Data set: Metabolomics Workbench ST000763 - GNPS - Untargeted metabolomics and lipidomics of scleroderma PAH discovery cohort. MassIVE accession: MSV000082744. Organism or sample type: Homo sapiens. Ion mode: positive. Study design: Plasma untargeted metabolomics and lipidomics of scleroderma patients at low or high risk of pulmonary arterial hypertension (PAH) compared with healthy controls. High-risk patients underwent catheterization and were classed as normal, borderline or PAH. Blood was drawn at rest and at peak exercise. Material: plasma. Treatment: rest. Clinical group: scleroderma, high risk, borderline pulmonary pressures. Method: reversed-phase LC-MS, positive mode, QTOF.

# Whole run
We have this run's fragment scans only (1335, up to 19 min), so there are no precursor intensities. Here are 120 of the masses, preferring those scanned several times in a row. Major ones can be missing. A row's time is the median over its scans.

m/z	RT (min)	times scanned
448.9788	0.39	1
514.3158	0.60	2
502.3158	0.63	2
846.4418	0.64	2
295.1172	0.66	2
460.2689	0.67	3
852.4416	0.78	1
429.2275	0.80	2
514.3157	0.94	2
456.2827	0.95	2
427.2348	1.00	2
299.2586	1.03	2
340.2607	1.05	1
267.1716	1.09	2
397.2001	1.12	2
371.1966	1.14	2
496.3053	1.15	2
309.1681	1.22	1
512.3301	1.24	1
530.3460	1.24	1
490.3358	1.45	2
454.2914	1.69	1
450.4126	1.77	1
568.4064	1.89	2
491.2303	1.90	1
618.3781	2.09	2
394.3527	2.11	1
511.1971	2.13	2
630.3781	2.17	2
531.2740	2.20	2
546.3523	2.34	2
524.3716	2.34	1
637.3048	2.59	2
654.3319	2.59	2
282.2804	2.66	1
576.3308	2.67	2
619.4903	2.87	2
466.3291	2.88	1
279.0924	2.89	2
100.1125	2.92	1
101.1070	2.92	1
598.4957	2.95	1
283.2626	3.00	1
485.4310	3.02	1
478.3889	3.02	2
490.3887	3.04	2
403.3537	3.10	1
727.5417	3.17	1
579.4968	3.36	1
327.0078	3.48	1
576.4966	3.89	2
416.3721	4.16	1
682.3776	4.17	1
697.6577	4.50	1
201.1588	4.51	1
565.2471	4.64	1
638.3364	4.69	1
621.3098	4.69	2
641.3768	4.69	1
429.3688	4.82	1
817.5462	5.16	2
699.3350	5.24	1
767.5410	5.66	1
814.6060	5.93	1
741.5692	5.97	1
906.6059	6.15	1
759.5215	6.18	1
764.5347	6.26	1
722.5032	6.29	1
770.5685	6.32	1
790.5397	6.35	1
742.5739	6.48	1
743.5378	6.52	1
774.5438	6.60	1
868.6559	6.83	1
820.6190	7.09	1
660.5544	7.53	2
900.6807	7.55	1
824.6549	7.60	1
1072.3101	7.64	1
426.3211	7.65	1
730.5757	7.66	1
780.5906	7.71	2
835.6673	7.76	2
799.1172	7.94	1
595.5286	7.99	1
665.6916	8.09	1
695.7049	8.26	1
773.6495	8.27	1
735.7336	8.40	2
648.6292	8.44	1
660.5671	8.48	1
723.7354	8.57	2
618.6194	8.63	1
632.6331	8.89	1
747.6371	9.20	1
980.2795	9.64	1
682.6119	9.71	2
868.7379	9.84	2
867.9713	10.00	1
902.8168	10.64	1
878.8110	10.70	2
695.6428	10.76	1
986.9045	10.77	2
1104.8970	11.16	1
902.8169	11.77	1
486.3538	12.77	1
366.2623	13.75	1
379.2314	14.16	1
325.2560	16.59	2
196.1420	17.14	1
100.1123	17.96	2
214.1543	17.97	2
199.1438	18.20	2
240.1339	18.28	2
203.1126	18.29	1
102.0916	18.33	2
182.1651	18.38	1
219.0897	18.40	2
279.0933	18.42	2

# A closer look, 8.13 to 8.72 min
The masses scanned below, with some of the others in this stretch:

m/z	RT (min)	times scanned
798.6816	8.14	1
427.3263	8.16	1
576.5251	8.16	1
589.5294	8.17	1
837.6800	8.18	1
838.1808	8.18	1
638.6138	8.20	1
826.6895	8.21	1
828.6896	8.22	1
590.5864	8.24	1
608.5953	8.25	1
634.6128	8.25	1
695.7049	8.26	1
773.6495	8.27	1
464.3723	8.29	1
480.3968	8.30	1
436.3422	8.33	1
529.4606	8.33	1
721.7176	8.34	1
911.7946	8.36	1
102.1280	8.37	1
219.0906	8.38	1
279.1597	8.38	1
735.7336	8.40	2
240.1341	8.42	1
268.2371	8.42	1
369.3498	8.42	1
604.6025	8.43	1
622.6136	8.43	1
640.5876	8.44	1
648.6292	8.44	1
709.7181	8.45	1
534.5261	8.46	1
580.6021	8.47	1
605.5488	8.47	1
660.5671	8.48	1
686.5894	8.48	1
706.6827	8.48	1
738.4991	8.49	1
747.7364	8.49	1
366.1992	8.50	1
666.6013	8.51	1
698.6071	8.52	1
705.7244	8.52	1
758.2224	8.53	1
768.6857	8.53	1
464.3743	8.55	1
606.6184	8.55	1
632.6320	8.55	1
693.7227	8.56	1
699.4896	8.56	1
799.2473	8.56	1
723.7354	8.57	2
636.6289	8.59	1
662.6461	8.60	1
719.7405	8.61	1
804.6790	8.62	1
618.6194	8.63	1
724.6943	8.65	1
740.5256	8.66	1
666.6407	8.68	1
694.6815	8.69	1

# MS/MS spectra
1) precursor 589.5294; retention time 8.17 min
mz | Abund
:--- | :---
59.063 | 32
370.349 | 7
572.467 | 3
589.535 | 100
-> The ion is C37H69N2O3+. Another ion of the same compound would help confirm this.

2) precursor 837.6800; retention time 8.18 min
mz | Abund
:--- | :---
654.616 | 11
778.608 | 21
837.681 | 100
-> Probably SM 42:1;O2, C47H95N2O6P, as [M+Na]+.
Peak assignments: m/z 778.608 C44H86NNaO6P+ | m/z 837.681 precursor

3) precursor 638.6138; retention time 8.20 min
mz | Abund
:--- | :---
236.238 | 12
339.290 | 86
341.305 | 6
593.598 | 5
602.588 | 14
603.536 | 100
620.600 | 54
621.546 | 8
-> Tentative composition C40H80NO4+.
Peak assignments: m/z 236.238 C16H30N+ | m/z 339.290 C21H39O3+ | m/z 341.305 C21H41O3+ | m/z 602.588 C40H76NO2+ | m/z 620.600 C40H78NO3+

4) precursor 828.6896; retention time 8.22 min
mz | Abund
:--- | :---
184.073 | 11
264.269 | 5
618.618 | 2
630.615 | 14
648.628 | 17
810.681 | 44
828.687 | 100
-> Formula C48H93NO9 ([M+H]+), rings plus double bonds: 3. No structure assigned.
Peak assignments: m/z 264.269 C18H34N+ | m/z 618.618 C41H80NO2+ | m/z 630.615 C42H80NO2+ | m/z 648.628 C42H82NO3+ | m/z 810.681 C48H92NO8+ | m/z 828.687 precursor

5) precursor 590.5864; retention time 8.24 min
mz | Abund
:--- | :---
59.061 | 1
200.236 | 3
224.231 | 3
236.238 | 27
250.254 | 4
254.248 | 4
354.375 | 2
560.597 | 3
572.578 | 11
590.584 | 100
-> The ion is C39H76NO2+. Likely class: Sphingolipids.
Peak assignments: m/z 200.236 C13H30N+ | m/z 236.238 C16H30N+ | m/z 250.254 C17H32N+ | m/z 254.248 C16H32NO+ | m/z 354.375 C23H48NO+ | m/z 572.578 C39H74NO+ | m/z 590.584 precursor

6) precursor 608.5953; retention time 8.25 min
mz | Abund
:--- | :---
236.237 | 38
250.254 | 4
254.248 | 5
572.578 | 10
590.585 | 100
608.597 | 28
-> Tentatively the lipid Cer 39:1;O2 (C39H77NO3, [M+H]+).
Peak assignments: m/z 236.237 C16H30N+ | m/z 250.254 C17H32N+ | m/z 254.248 C16H32NO+ | m/z 572.578 C39H74NO+ | m/z 590.585 C39H76NO2+ | m/z 608.597 precursor

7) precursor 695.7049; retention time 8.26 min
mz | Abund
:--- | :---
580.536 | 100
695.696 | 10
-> Likely inorganic or metal-containing ion.

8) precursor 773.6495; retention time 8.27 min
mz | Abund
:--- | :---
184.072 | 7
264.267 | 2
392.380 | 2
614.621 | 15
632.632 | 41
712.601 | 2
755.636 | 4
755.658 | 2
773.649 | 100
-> The ion is C44H90N2O6P+. Likely class: Organic phosphoric acids and derivatives.
Peak assignments: m/z 614.621 C42H80NO+ | m/z 632.632 C42H82NO2+ | m/z 712.601 C42H83NO5P+ | m/z 773.649 precursor

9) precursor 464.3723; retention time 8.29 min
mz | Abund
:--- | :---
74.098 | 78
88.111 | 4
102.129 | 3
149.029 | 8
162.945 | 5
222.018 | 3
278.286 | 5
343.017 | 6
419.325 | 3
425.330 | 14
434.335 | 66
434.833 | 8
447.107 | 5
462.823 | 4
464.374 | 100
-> Tentative composition C28H50NO4+. This scan alone may not settle the call.

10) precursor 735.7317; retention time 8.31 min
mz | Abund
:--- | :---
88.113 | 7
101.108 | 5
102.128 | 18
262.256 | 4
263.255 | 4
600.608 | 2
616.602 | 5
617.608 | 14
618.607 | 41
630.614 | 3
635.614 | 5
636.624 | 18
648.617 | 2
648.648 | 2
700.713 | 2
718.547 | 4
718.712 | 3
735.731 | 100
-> By mass alone: 102.128 C6H16N+, 101.108 C5H13N2+, 88.113 C5H14N+. Ranked ion formulas (unconfirmed): C47H95N2O3+, score 0.12.

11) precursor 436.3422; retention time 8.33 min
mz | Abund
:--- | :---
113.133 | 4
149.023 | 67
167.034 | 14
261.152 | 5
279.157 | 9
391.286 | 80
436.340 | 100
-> Ion C26H46NO4+, likely [M+NH4]+ of C26H42O4; structure open. Likely class: Benzene and substituted derivatives.
Peak assignments: m/z 113.133 C8H17+ | m/z 149.023 C8H5O3+ | m/z 167.034 C8H7O4+ | m/z 391.286 C24H39O4+ | m/z 436.340 precursor

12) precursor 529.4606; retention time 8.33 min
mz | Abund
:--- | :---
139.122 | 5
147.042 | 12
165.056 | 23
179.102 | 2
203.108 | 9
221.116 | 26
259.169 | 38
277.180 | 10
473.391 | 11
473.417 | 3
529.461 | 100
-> [M+H]+ of C35H60O3; a weak lead is CCCCCCCCCCCCCCCCCCOC(=O)C=Cc1cc(C(C)(C)C)c(O)c(C(C)(C)C)c1 or something close to it.
Peak assignments: m/z 203.108 C13H15O2+ | m/z 221.116 C13H17O3+ | m/z 259.169 C17H23O2+ | m/z 277.180 C17H25O3+ | m/z 529.461 precursor

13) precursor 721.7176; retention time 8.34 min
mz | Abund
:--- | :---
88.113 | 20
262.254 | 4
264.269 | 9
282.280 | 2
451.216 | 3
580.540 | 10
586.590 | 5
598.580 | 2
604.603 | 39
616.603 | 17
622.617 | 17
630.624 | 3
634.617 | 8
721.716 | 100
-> By mass alone: 88.113 C5H14N+. Ranked ion formulas (unconfirmed): C46H93N2O3+, score 0.30.

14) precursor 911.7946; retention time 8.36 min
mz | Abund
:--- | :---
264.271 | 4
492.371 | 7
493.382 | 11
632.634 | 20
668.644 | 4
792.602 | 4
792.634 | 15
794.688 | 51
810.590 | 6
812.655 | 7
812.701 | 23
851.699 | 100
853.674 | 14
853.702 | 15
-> Tentative composition C54H107N2O8+.

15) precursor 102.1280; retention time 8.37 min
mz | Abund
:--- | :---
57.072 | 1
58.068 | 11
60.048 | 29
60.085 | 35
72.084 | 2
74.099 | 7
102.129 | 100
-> Tentative composition C6H16N+.

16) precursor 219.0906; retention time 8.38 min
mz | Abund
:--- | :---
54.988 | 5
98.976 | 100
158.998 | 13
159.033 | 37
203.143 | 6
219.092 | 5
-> Likely metal adduct ion.

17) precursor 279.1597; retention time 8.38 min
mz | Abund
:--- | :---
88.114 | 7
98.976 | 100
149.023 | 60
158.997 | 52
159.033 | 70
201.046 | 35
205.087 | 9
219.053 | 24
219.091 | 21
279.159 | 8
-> Tentative composition C16H23O4+. May be an in-source fragment. Some main peaks are unassigned, so the spectrum may be mixed.

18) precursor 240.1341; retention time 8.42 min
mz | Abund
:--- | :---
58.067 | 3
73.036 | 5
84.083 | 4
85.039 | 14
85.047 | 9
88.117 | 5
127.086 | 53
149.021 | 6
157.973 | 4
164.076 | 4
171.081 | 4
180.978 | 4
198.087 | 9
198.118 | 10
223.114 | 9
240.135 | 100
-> Mass differences fit C3H6 to 198.087. By mass alone: 85.039 C3H5N2O+. Ranked ion formulas (unconfirmed): C11H18N3O3+, score 0.08.

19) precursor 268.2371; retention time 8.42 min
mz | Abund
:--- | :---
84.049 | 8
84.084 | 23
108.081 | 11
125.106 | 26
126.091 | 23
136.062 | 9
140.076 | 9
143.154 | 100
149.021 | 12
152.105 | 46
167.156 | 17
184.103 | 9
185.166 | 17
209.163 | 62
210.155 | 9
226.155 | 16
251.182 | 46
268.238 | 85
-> By mass alone: 143.154 C8H19N2+, 108.081 C7H10N+.

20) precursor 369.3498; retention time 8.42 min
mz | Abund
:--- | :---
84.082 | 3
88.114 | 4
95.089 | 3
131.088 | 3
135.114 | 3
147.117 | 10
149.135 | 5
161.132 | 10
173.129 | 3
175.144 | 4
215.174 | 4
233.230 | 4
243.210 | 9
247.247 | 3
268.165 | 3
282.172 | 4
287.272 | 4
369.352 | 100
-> By mass alone: 161.132 C12H17+, 147.117 C11H15+, 84.082 C5H10N+.

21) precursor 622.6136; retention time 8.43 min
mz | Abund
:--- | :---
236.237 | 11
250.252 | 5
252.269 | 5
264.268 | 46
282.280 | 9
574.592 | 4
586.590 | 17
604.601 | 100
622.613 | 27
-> ceramide; Cer 18:1;O2/22:0; C40H79NO3; [M+H]+.
Peak assignments: m/z 236.237 C16H30N+ | m/z 250.252 C17H32N+ | m/z 252.269 C17H34N+ | m/z 264.268 C18H34N+ | m/z 282.280 C18H36NO+ | m/z 574.592 C39H76NO+ | m/z 586.590 C40H76NO+ | m/z 604.601 C40H78NO2+ | m/z 622.613 precursor

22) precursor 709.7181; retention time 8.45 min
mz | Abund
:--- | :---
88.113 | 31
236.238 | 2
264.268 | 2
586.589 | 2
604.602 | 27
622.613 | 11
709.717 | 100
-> By mass alone: 88.113 C5H14N+. Ranked ion formulas (unconfirmed): C45H93N2O3+, score 0.15.

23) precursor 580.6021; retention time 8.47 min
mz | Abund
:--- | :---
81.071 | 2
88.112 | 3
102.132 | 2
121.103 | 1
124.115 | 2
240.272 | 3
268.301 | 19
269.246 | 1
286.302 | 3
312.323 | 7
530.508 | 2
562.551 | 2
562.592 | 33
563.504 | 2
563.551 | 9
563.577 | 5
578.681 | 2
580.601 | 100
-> Ion C38H78NO2+, likely [M+H]+ of C38H77NO2; structure open. This scan alone may not settle the call.
Chance of each structure for C38H77NO2 [M+H]+: 0.26 N-[(2S,3R)-3-hydroxyoctadecan-2-yl]icosanamide, CCCCCCCCCCCCCCCCCCCC(=O)NC(C)C(O)CCCCCCCCCCCCCCC | 0.09 N-(1-hydroxyoctadecan-2-yl)icosanamide, CCCCCCCCCCCCCCCCCCCC(=O)NC(CO)CCCCCCCCCCCCCCCC | 0.65 other
Peak assignments: m/z 81.071 C6H9+ | m/z 88.112 C5H14N+ | m/z 268.301 C18H38N+ | m/z 269.246 C17H33O2+ | m/z 562.592 C38H76NO+ | m/z 563.577 C38H75O2+ | m/z 580.601 precursor

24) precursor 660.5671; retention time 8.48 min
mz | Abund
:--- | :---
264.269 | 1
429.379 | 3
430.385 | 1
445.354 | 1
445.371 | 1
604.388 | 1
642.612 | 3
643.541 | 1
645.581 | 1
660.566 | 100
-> Appears at about the same time as scan 21, and together they fit one molecule, C40H79NO3, as [M+H]+ there and [M+K]+ here. So this ion is probably C40H79KNO3+.

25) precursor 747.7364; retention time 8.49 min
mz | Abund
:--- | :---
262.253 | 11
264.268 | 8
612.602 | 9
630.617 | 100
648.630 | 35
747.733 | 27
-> Tentatively the lipid Cer 48:3;O2 (C48H91NO3, [M+NH4]+).
Peak assignments: m/z 262.253 C18H32N+ | m/z 264.268 C18H34N+ | m/z 630.617 C42H80NO2+ | m/z 648.630 C42H82NO3+ | m/z 747.733 precursor

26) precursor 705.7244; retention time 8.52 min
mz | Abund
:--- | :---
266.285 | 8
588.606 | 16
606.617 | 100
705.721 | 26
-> Ranked ion formulas (unconfirmed): C46H93N2O2+, score 0.39.

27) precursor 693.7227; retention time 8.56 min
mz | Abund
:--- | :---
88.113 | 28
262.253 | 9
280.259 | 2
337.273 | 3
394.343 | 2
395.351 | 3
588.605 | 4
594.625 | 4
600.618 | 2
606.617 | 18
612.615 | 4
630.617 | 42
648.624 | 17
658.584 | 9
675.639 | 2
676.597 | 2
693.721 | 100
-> Likely inorganic or metal-containing ion. This scan alone may not settle the call.

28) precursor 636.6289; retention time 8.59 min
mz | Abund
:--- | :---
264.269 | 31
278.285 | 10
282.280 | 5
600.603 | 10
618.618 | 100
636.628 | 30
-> ceramide; Cer 41:1;O2; C41H81NO3; [M+H]+.
Peak assignments: m/z 264.269 C18H34N+ | m/z 278.285 C19H36N+ | m/z 282.280 C18H36NO+ | m/z 618.618 C41H80NO2+ | m/z 636.628 precursor

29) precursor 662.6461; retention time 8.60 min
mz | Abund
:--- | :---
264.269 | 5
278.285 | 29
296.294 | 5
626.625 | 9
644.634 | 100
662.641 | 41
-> Tentatively the lipid Cer 43:2;O2 (C43H83NO3, [M+H]+).
Peak assignments: m/z 264.269 C18H34N+ | m/z 278.285 C19H36N+ | m/z 296.294 C19H38NO+ | m/z 626.625 C43H80NO+ | m/z 644.634 C43H82NO2+ | m/z 662.641 precursor

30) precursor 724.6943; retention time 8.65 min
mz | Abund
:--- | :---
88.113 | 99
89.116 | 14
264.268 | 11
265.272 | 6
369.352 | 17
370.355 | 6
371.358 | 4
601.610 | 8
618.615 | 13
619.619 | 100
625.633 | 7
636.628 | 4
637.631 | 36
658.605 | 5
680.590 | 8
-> Tentative composition C49H90NO2+.
Peak assignments: m/z 264.268 C18H34N+ | m/z 369.352 C27H45+ | m/z 618.615 C45H78+• | m/z 619.619 C45H79+ | m/z 625.633 C44H81O+ | m/z 637.631 C45H81O+

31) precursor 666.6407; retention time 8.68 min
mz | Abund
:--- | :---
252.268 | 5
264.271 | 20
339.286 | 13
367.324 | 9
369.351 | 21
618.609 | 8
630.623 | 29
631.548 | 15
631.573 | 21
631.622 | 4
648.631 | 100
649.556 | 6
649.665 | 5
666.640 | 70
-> Probably Cer 42:1;O3, C42H83NO4, as [M+H]+. This scan alone may not settle the call.
Peak assignments: m/z 252.268 C17H34N+ | m/z 630.623 C42H80NO2+ | m/z 648.631 C42H82NO3+ | m/z 666.640 precursor

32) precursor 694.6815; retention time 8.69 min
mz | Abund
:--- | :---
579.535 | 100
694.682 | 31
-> Likely inorganic or metal-containing ion.

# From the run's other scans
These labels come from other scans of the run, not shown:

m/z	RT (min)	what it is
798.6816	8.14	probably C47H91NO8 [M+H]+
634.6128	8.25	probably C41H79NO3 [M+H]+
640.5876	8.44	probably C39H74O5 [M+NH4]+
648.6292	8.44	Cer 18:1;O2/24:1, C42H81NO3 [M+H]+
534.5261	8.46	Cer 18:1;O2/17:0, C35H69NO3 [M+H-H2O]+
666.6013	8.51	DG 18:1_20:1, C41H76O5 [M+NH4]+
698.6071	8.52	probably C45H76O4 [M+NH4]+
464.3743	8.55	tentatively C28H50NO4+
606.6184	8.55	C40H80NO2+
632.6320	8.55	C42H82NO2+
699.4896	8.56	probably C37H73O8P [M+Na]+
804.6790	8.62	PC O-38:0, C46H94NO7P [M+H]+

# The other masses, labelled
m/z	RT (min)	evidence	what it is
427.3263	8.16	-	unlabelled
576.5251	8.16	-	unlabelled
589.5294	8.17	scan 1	probably C37H69N2O3+
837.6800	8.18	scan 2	likely SM 42:1;O2, C47H95N2O6P [M+Na]+
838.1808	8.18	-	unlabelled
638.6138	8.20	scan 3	tentatively C40H80NO4+
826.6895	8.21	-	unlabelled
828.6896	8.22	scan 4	probably C48H93NO9 [M+H]+
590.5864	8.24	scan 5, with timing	probably [M+H-H2O]+ of the molecule that gives 608.5953 (tentatively Cer 39:1;O2)
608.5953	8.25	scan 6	tentatively Cer 39:1;O2, C39H77NO3 [M+H]+
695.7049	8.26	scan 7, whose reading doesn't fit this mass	unlabelled
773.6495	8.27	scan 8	C44H90N2O6P+
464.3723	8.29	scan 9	tentatively C28H50NO4+
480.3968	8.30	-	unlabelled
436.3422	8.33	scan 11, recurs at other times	probably C26H42O4 [M+NH4]+ (perhaps background, or a peak's tail)
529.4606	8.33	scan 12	tentatively CCCCCCCCCCCCCCCCCCOC(=O)C=Cc1cc(C(C)(C)C)c(O)c(C(C)(C)C)c1 or an isomer, C35H60O3 [M+H]+, usually a lab contaminant
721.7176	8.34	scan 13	unlabelled
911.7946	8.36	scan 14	tentatively C54H107N2O8+
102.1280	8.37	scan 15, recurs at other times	tentatively C6H16N+ (perhaps background, or a peak's tail)
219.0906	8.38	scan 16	probably a metal adduct ion
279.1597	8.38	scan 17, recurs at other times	tentatively C16H23O4+ (the spectrum may be mixed) (perhaps background, or a peak's tail)
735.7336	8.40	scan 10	unlabelled
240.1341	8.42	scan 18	unlabelled
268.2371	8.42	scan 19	unlabelled
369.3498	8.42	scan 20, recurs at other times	unlabelled (perhaps background, or a peak's tail)
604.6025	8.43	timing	probably [M+H-H2O]+ of the molecule that gives 622.6136 (Cer 18:1;O2/22:0)
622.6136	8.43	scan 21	Cer 18:1;O2/22:0, C40H79NO3 [M+H]+
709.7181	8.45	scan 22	unlabelled
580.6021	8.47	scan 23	probably C38H77NO2 [M+H]+
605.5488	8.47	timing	probably [M+H-H2O]+ of the molecule that gives 640.5876 (C39H74O5)
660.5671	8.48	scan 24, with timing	probably [M+K]+ of the molecule that gives 622.6136 (Cer 18:1;O2/22:0)
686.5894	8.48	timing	probably [M+K]+ of the molecule that gives 648.6292 (Cer 18:1;O2/24:1)
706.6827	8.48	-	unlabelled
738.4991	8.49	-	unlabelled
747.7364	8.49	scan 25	tentatively Cer 48:3;O2, C48H91NO3 [M+NH4]+
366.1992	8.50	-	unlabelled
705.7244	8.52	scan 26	unlabelled
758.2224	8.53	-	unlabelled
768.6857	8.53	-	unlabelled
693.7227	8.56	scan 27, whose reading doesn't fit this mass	unlabelled
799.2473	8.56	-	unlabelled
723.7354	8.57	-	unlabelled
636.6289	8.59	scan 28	Cer 41:1;O2, C41H81NO3 [M+H]+
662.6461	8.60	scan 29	tentatively Cer 43:2;O2, C43H83NO3 [M+H]+
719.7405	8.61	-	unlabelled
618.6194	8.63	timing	probably [M+H-H2O]+ of the molecule that gives 636.6289 (Cer 41:1;O2)
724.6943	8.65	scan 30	tentatively C49H90NO2+
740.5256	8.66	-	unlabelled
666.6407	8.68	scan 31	likely Cer 42:1;O3, C42H83NO4 [M+H]+
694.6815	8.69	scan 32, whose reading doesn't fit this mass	unlabelled

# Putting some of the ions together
- At 8.25 min, 2 masses probably come from one molecule, tentatively Cer 39:1;O2 (C39H77NO3): 608.5953 [M+H]+ and 590.5864 [M+H-H2O]+.
- At 8.43 min, 3 masses probably come from one molecule, Cer 18:1;O2/22:0 (C40H79NO3): 622.6136 [M+H]+, 660.5671 [M+K]+ and 604.6025 [M+H-H2O]+.
- At 8.44 min, 2 masses probably come from one molecule, C39H74O5: 640.5876 [M+NH4]+ and 605.5488 [M+H-H2O]+.
- At 8.44 min, 2 masses probably come from one molecule, Cer 18:1;O2/24:1 (C42H81NO3): 648.6292 [M+H]+ and 686.5894 [M+K]+.
- At 8.59 min, 2 masses probably come from one molecule, Cer 41:1;O2 (C41H81NO3): 636.6289 [M+H]+ and 618.6194 [M+H-H2O]+.